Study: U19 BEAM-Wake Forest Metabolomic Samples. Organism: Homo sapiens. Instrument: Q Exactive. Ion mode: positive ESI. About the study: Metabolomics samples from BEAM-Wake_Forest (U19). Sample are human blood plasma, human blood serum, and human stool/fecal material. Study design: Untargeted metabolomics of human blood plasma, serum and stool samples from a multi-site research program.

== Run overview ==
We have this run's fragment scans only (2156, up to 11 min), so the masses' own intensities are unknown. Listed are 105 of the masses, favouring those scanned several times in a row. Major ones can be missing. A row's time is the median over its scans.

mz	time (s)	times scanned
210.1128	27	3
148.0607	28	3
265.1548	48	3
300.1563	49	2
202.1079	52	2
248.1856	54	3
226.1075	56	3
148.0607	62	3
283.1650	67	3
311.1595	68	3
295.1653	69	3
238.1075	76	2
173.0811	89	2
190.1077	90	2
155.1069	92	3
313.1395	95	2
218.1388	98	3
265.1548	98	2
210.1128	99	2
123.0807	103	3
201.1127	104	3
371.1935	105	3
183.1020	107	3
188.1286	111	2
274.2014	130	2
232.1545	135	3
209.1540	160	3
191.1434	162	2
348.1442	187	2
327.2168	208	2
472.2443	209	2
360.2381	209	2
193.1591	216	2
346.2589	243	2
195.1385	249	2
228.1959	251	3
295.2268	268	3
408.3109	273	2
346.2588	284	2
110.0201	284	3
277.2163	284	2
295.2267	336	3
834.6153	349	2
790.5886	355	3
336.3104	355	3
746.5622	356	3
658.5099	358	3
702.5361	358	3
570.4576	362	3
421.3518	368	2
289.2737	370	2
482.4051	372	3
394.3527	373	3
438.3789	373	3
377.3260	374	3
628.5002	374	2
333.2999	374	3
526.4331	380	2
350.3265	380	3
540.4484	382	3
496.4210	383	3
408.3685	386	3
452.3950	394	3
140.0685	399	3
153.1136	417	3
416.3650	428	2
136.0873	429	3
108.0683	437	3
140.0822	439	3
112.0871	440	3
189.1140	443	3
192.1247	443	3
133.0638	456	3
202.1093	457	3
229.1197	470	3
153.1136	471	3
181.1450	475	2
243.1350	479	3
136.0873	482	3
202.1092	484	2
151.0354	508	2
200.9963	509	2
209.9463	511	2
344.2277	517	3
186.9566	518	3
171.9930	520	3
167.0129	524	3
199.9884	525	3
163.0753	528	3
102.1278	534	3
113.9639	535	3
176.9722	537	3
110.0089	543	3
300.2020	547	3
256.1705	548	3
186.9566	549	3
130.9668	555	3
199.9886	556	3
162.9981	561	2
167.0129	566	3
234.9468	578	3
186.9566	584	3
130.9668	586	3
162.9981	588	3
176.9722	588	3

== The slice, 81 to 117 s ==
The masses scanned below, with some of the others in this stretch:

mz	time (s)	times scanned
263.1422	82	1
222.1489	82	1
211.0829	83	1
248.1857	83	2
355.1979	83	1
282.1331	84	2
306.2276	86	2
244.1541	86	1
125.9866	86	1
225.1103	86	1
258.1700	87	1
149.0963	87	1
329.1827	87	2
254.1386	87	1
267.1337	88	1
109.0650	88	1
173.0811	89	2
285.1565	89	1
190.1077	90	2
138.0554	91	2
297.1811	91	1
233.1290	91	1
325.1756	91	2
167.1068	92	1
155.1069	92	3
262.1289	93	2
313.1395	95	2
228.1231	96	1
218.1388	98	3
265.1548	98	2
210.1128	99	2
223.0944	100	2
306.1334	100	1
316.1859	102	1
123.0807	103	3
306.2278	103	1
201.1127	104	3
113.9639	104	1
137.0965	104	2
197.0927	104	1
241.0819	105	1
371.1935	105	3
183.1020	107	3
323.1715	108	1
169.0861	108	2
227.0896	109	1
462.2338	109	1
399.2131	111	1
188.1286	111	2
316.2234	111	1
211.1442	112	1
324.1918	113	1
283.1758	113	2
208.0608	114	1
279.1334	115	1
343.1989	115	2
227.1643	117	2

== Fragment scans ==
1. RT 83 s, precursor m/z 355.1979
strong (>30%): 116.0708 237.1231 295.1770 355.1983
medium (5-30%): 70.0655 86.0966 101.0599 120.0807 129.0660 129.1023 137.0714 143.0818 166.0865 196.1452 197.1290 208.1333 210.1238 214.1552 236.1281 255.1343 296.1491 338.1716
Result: Best ion formula, uncertain: C16H27N4O5+. Estimated probability 0.62.
Annotated peaks: 355.1983 precursor; 338.1716 C16H24N3O5+ loss of NH3; 296.1491 C15H22NO5+ loss of CH5N3; 295.1770 C14H23N4O3+ loss of C2H4O2; 255.1343 C12H19N2O4+; 237.1231 C12H17N2O3+; 236.1281 C13H18NO3+; 214.1552 C10H20N3O2+; 210.1238 C10H16N3O2+; 208.1333 C12H18NO2+; 197.1290 C10H17N2O2+; 196.1452 C10H18N3O+; 166.0865 C9H12NO2+; 143.0818 C6H11N2O2+; 137.0714 C7H9N2O+; 129.1023 C6H13N2O+; 129.0660 C5H9N2O2+; 120.0807 C8H10N+; 116.0708 C5H10NO2+; 101.0599 C5H9O2+; 86.0966 C5H12N+; 70.0655 C4H8N+

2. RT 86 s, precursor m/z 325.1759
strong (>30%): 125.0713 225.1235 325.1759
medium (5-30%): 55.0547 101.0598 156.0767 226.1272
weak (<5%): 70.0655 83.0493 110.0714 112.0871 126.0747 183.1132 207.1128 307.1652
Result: C16H25N2O5+; most likely C16H24N2O5 as [M+H]+. No structure assigned. This scan alone may not settle the call. Estimated probability 0.76.
Annotated peaks: 325.1759 precursor; 307.1652 C16H23N2O4+ loss of H2O; 225.1235 C11H17N2O3+; 207.1128 C11H15N2O2+; 183.1132 C9H15N2O2+; 125.0713 C6H9N2O+; 101.0598 C5H9O2+; 83.0493 C5H7O+; 70.0655 C4H8N+; 55.0547 C4H7+

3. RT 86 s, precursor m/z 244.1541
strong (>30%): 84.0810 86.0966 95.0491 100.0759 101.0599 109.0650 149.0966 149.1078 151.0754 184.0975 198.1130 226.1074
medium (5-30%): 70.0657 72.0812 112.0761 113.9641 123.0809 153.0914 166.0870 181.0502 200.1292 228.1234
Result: Best ion formula, uncertain: C12H22NO4+. Estimated probability 0.63.
Annotated peaks: 228.1234 C11H18NO4+ loss of CH4; 200.1292 C10H18NO3+ loss of C2H4O; 198.1130 C10H16NO3+ loss of C2H6O; 184.0975 C9H14NO3+ loss of C3H8O; 166.0870 C9H12NO2+; 153.0914 C9H13O2+ loss of C3H9NO2; 151.0754 C9H11O2+; 149.0966 C10H13O+; 123.0809 C8H11O+; 112.0761 C6H10NO+; 109.0650 C7H9O+; 101.0599 C5H9O2+; 100.0759 C5H10NO+; 95.0491 C6H7O+; 86.0966 C5H12N+; 84.0810 C5H10N+; 72.0812 C4H10N+; 70.0657 C4H8N+

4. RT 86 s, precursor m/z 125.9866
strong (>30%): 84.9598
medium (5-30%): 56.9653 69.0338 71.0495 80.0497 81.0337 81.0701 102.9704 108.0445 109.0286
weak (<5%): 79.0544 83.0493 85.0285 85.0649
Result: Reads as calcium adduct ion (CaC3H4NO2+). Estimated probability 0.65.

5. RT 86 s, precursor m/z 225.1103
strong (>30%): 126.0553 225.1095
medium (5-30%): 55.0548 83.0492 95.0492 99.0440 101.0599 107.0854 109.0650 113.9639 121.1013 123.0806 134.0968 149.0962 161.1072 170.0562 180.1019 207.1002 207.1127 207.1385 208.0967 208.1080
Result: Best ion formula, uncertain: C10H18NaO4+. This scan alone may not settle the call. Estimated probability 0.83.
Annotated peaks: 225.1095 precursor; 207.1002 C10H16NaO3+ loss of H2O; 149.0962 C10H13O+; 123.0806 C8H11O+; 121.1013 C9H13+; 109.0650 C7H9O+; 107.0854 C8H11+; 101.0599 C5H9O2+; 99.0440 C5H7O2+; 95.0492 C6H7O+; 83.0492 C5H7O+; 55.0548 C4H7+

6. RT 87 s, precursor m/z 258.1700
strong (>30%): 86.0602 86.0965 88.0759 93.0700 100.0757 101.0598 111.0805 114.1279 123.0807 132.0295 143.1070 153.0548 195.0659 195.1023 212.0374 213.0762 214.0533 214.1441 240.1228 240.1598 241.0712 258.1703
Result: Best ion formula, uncertain: C13H24NO4+. Estimated probability 0.64.
Annotated peaks: 258.1703 precursor; 240.1598 C13H22NO3+ loss of H2O; 214.1441 C11H20NO3+ loss of C2H4O; 195.1023 C11H15O3+; 143.1070 C8H15O2+; 132.0295 C4H6NO4+; 123.0807 C8H11O+; 114.1279 C7H16N+; 111.0805 C7H11O+; 101.0598 C5H9O2+; 100.0757 C5H10NO+; 93.0700 C7H9+; 88.0759 C4H10NO+; 86.0965 C5H12N+; 86.0602 C4H8NO+

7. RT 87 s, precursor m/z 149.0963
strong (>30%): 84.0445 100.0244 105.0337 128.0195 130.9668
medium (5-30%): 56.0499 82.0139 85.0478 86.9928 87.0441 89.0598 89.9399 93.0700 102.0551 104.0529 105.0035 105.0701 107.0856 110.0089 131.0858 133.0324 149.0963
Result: Composition C10H13O+; not identified further. Some main peaks are unassigned, so the spectrum may be mixed.

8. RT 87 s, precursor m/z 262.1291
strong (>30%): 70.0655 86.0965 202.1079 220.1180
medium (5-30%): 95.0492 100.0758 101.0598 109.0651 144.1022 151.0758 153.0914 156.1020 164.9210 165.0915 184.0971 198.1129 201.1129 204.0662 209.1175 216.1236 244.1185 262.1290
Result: [M+H]+ of C11H19NO6; a weak lead is CC(=O)OC(C)C(NC(C(=O)O)C(C)C)C(=O)O or something close to it. Estimated probability 0.51. Class: Carboxylic acids and derivatives.
Chance of each structure for C11H19NO6 [M+H]+: 37% CC(=O)OC(C)C(NC(C(=O)O)C(C)C)C(=O)O; 14% CC(=O)OCC(NC(CC(C)C)C(=O)O)C(=O)O; 49% other
Annotated peaks: 262.1290 precursor; 244.1185 C11H18NO5+ loss of H2O; 220.1180 C9H18NO5+ loss of C2H2O; 216.1236 C10H18NO4+ loss of CH2O2; 202.1079 C9H16NO4+ loss of C2H4O2; 201.1129 C10H17O4+ loss of CH3NO2; 198.1129 C10H16NO3+ loss of CH2O2 + H2O; 184.0971 C9H14NO3+ loss of C2H6O3; 165.0915 C10H13O2+; 156.1020 C8H14NO2+; 153.0914 C9H13O2+; 151.0758 C9H11O2+; 144.1022 C7H14NO2+; 109.0651 C7H9O+; 101.0598 C5H9O2+; 100.0758 C5H10NO+; 95.0492 C6H7O+; 86.0965 C5H12N+; 70.0655 C4H8N+

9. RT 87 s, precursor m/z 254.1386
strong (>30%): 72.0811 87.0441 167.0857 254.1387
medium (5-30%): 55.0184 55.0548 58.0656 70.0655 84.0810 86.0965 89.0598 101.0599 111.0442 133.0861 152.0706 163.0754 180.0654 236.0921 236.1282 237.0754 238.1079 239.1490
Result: Composition C13H20NO4+; not identified further. Estimated probability 0.91.
Annotated peaks: 254.1387 precursor; 238.1079 C12H16NO4+ loss of CH4; 236.1282 C13H18NO3+ loss of H2O; 180.0654 C9H10NO3+ loss of C4H10O; 163.0754 C10H11O2+ loss of C3H9NO2; 152.0706 C8H10NO2+; 133.0861 C6H13O3+; 111.0442 C6H7O2+; 101.0599 C5H9O2+; 89.0598 C4H9O2+; 87.0441 C4H7O2+; 86.0965 C5H12N+; 84.0810 C5H10N+; 72.0811 C4H10N+; 70.0655 C4H8N+; 58.0656 C3H8N+; 55.0548 C4H7+; 55.0184 C3H3O+

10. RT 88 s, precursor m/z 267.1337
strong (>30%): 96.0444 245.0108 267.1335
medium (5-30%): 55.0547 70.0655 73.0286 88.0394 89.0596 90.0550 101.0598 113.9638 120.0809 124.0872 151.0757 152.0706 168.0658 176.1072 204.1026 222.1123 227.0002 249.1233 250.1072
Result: C13H19N2O4+; most likely C13H18N2O4 as [M+H]+. No structure assigned. This scan alone may not settle the call. Estimated probability 0.74.
Annotated peaks: 267.1335 precursor; 250.1072 C13H16NO4+ loss of NH3; 249.1233 C13H17N2O3+ loss of H2O; 222.1123 C12H16NO3+ loss of CH3NO; 204.1026 C12H14NO2+ loss of CH5NO2; 176.1072 C11H14NO+ loss of C2H5NO3; 168.0658 C8H10NO3+ loss of C5H9NO; 152.0706 C8H10NO2+; 151.0757 C9H11O2+; 120.0809 C8H10N+; 101.0598 C5H9O2+; 96.0444 C5H6NO+; 90.0550 C3H8NO2+; 89.0596 C4H9O2+; 88.0394 C3H6NO2+; 73.0286 C3H5O2+; 70.0655 C4H8N+; 55.0547 C4H7+

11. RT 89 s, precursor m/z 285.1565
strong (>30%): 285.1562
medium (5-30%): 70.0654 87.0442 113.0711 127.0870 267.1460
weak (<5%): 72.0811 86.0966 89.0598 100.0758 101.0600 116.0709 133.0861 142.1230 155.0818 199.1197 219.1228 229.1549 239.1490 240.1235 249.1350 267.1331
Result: Mass differences fit H2O to 267.1460, 2 H2O to 249.1350. Tentative formulas, best first: C12H21N4O4+, score 0.67. Top candidate: [M+H]+ of C12H20N4O4. If C12H21N4O4+: peaks explained: 267.1460 C12H19N4O3+, 249.1350 C12H17N4O2+, 229.1549 C11H21N2O3+, 199.1197 C8H15N4O2+, 155.0818 C7H11N2O2+, 142.1230 C8H16NO+, 133.0861 C6H13O3+, 127.0870 C6H11N2O+, 116.0709 C5H10NO2+, 113.0711 C5H9N2O+, 101.0600 C5H9O2+, 100.0758 C5H10NO+, 89.0598 C4H9O2+, 87.0442 C4H7O2+, 86.0966 C5H12N+, 72.0811 C4H10N+, 70.0654 C4H8N+. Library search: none.

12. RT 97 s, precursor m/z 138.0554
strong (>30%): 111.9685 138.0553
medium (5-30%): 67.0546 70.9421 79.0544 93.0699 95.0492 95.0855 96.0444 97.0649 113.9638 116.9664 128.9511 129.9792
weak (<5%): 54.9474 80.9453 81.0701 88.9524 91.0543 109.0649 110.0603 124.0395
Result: Best ion formula, uncertain: C7H8NO2+.

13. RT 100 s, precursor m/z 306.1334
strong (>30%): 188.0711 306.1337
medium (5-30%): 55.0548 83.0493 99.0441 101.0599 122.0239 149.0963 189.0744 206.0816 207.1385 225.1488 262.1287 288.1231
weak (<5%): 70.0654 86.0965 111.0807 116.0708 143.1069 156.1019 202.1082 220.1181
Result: Best ion formula, uncertain: C16H20NO5+. Estimated probability 0.74.
Annotated peaks: 306.1337 precursor; 288.1231 C16H18NO4+ loss of H2O; 207.1385 C13H19O2+ loss of C3HNO3; 206.0816 C11H12NO3+; 202.1082 C9H16NO4+; 188.0711 C11H10NO2+; 156.1019 C8H14NO2+; 149.0963 C10H13O+; 143.1069 C8H15O2+; 122.0239 C6H4NO2+; 116.0708 C5H10NO2+; 111.0807 C7H11O+; 101.0599 C5H9O2+; 99.0441 C5H7O2+; 86.0965 C5H12N+; 83.0493 C5H7O+; 70.0654 C4H8N+; 55.0548 C4H7+

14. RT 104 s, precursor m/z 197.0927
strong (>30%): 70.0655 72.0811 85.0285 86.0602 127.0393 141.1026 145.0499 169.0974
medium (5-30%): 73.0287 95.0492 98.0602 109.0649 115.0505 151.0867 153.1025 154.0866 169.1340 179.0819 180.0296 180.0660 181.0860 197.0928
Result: C9H13N2O3+ fits the precursor's mass; [M+H]+ of C9H12N2O3. Structure not assigned.
Annotated peaks: 197.0928 precursor; 180.0660 C9H10NO3+ loss of NH3; 179.0819 C9H11N2O2+ loss of H2O; 169.0974 C8H13N2O2+ loss of CO; 154.0866 C8H12NO2+ loss of HNCO; 153.1025 C8H13N2O+ loss of CO2; 151.0867 C8H11N2O+ loss of CH2O2; 141.1026 C7H13N2O+ loss of C2O2; 127.0393 C6H7O3+ loss of C3H6N2; 115.0505 C4H7N2O2+ loss of C5H6O; 109.0649 C7H9O+ loss of C2H4N2O2; 98.0602 C5H8NO+ loss of C4H5NO2; 95.0492 C6H7O+; 86.0602 C4H8NO+; 85.0285 C4H5O2+; 73.0287 C3H5O2+; 72.0811 C4H10N+; 70.0655 C4H8N+

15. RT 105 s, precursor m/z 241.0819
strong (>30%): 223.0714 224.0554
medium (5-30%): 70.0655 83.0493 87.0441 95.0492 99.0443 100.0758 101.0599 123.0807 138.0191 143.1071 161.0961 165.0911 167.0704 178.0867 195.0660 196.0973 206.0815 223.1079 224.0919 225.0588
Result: Composition C10H13N2O5+; not identified further. This scan alone may not settle the call. Estimated probability 0.97.
Annotated peaks: 224.0554 C10H10NO5+ loss of NH3; 223.0714 C10H11N2O4+ loss of H2O; 167.0704 C9H11O3+ loss of CH2N2O2; 138.0191 C6H4NO3+; 123.0807 C8H11O+; 101.0599 C5H9O2+; 100.0758 C5H10NO+; 99.0443 C5H7O2+; 95.0492 C6H7O+; 87.0441 C4H7O2+; 83.0493 C5H7O+; 70.0655 C4H8N+

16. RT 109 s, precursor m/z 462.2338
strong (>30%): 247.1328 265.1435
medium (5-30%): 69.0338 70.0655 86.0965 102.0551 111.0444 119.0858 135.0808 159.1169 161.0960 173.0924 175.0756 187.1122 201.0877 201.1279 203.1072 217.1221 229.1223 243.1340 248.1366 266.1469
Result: C21H36NO10+; most likely C21H32O10 as [M+NH4]+. No structure assigned. Estimated probability 0.95. Class: Prenol lipids.
Chance of each structure for C21H32O10 [M+NH4]+: 27% dihydrophaseic acid 4-O-glucoside, CC(C=CC1(O)C2(C)COC1(C)CC(OC1OC(CO)C(O)C(O)C1O)C2)=CC(=O)O; 5% CC1C2(OC3OC(CO)C(O)C(O)C3O)CC34CC(=O)OC3(CC(O)C4C)C1(C)CO2; 68% other
Annotated peaks: 265.1435 C15H21O4+; 247.1328 C15H19O3+; 229.1223 C15H17O2+; 217.1221 C14H17O2+; 203.1072 C13H15O2+; 201.1279 C14H17O+; 187.1122 C13H15O+; 175.0756 C11H11O2+; 161.0960 C11H13O+; 159.1169 C12H15+; 135.0808 C9H11O+; 119.0858 C9H11+; 111.0444 C6H7O2+; 69.0338 C4H5O+

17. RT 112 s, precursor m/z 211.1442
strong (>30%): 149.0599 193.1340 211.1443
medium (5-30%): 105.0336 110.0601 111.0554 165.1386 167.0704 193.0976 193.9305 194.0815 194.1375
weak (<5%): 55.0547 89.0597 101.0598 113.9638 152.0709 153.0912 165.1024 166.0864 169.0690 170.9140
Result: Composition C11H19N2O2+; not identified further. Estimated probability 0.94.
Annotated peaks: 211.1443 precursor; 193.1340 C11H17N2O+ loss of H2O; 166.0864 C9H12NO2+ loss of C2H7N; 165.1386 C10H17N2+ loss of CH2O2; 165.1024 C9H13N2O+ loss of C2H6O; 153.0912 C9H13O2+ loss of C2H6N2; 152.0709 C8H10NO2+ loss of C3H9N; 111.0554 C5H7N2O+; 110.0601 C6H8NO+; 105.0336 C7H5O+; 101.0598 C5H9O2+; 55.0547 C4H7+

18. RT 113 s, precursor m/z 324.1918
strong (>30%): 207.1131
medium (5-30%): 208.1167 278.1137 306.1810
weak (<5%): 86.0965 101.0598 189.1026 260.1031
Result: Best ion formula, uncertain: C16H26N3O4+. Estimated probability 0.79.
Annotated peaks: 306.1810 C16H24N3O3+ loss of H2O; 207.1131 C11H15N2O2+; 189.1026 C11H13N2O+; 101.0598 C5H9O2+; 86.0965 C5H12N+

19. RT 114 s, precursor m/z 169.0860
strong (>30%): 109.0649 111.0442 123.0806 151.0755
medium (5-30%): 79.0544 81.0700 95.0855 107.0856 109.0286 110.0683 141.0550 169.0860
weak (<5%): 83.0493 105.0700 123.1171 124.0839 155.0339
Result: Composition C9H13O3+; not identified further. Estimated probability 1.00.
Annotated peaks: 169.0860 precursor; 151.0755 C9H11O2+ loss of H2O; 141.0550 C7H9O3+ loss of C2H4; 123.0806 C8H11O+ loss of CH2O2; 111.0442 C6H7O2+ loss of C3H6O; 109.0649 C7H9O+ loss of C2H4O2; 109.0286 C6H5O2+ loss of C3H8O; 107.0856 C8H11+ loss of CH2O3; 105.0700 C8H9+ loss of CH2O2 + H2O; 95.0855 C7H11+ loss of C2H2O3; 83.0493 C5H7O+ loss of C4H6O2; 81.0700 C6H9+ loss of C3H4O3; 79.0544 C6H7+ loss of C3H6O3

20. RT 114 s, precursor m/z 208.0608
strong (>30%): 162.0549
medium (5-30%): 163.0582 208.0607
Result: C10H10NO4+; most likely C10H9NO4 as [M+H]+. No structure assigned. Estimated probability 0.91.
Annotated peaks: 208.0607 precursor; 162.0549 C9H8NO2+ loss of CH2O2

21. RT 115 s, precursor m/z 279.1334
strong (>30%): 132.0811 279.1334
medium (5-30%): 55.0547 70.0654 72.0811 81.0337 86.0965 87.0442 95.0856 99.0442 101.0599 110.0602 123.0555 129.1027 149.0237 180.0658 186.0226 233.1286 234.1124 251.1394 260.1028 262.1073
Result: Ion C14H19N2O4+; neutral C14H18N2O4, RDBE 7; structure open.
Annotated peaks: 279.1334 precursor; 262.1073 C14H16NO4+ loss of NH3; 251.1394 C13H19N2O3+ loss of CO; 234.1124 C13H16NO3+ loss of CH3NO; 233.1286 C13H17N2O2+ loss of CH2O2; 180.0658 C9H10NO3+ loss of C5H9NO; 149.0237 C8H5O3+; 132.0811 C9H10N+; 129.1027 C6H13N2O+; 123.0555 C6H7N2O+; 110.0602 C6H8NO+; 101.0599 C5H9O2+; 99.0442 C5H7O2+; 95.0856 C7H11+; 87.0442 C4H7O2+; 86.0965 C5H12N+; 81.0337 C5H5O+; 72.0811 C4H10N+; 70.0654 C4H8N+; 55.0547 C4H7+

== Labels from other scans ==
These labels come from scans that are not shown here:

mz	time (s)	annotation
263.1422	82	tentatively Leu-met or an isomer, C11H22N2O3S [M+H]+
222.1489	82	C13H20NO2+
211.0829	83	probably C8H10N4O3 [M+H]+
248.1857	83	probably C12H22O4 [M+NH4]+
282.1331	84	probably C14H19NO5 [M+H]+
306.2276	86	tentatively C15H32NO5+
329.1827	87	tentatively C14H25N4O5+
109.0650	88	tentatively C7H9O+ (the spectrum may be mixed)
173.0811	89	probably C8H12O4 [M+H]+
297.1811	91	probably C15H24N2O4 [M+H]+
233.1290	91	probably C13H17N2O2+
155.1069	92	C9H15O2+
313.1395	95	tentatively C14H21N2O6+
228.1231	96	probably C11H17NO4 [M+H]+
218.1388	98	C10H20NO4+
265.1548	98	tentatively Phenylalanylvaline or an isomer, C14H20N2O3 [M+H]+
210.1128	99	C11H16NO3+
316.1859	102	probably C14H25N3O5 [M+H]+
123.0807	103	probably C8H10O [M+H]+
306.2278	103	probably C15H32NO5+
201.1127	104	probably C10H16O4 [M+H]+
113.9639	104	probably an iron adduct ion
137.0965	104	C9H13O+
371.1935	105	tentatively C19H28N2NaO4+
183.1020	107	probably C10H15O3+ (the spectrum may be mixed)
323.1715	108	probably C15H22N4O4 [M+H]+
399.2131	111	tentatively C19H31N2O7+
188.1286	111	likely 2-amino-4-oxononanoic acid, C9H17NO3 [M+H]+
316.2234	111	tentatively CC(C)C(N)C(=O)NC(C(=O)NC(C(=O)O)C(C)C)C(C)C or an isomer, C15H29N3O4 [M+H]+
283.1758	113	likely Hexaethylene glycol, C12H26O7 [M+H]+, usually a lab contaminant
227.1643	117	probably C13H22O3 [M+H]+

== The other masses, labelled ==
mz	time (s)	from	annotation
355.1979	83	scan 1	tentatively C16H27N4O5+
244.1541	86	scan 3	tentatively C12H22NO4+
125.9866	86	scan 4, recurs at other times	probably a calcium adduct ion (perhaps background, or a peak's tail)
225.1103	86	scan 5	tentatively C10H18NaO4+
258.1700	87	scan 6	tentatively C13H24NO4+
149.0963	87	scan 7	probably C10H13O+ (the spectrum may be mixed)
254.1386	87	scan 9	C13H20NO4+
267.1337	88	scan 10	probably C13H18N2O4 [M+H]+
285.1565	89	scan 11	unknown
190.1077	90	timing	probably [M+NH4]+ of the molecule that gives 173.0811 (C8H12O4)
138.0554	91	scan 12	tentatively C7H8NO2+
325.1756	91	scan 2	probably C16H24N2O5 [M+H]+
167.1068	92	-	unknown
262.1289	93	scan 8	tentatively CC(=O)OC(C)C(NC(C(=O)O)C(C)C)C(=O)O or an isomer, C11H19NO6 [M+H]+
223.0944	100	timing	probably [M+Na]+ of the molecule that gives 201.1127 (C10H16O4)
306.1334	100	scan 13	tentatively C16H20NO5+
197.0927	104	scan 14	probably C9H12N2O3 [M+H]+
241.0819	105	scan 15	probably C10H13N2O5+
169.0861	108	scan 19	C9H13O3+
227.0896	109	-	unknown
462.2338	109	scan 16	probably C21H32O10 [M+NH4]+
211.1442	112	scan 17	C11H19N2O2+
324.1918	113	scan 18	tentatively C16H26N3O4+
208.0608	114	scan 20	probably C10H9NO4 [M+H]+
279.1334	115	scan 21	C14H19N2O4+
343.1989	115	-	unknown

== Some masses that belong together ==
- At 89 s, 2 masses probably come from one molecule, C8H12O4: 173.0811 [M+H]+ and 190.1077 [M+NH4]+.
- At 104 s, 2 masses probably come from one molecule, C10H16O4: 201.1127 [M+H]+ and 223.0944 [M+Na]+.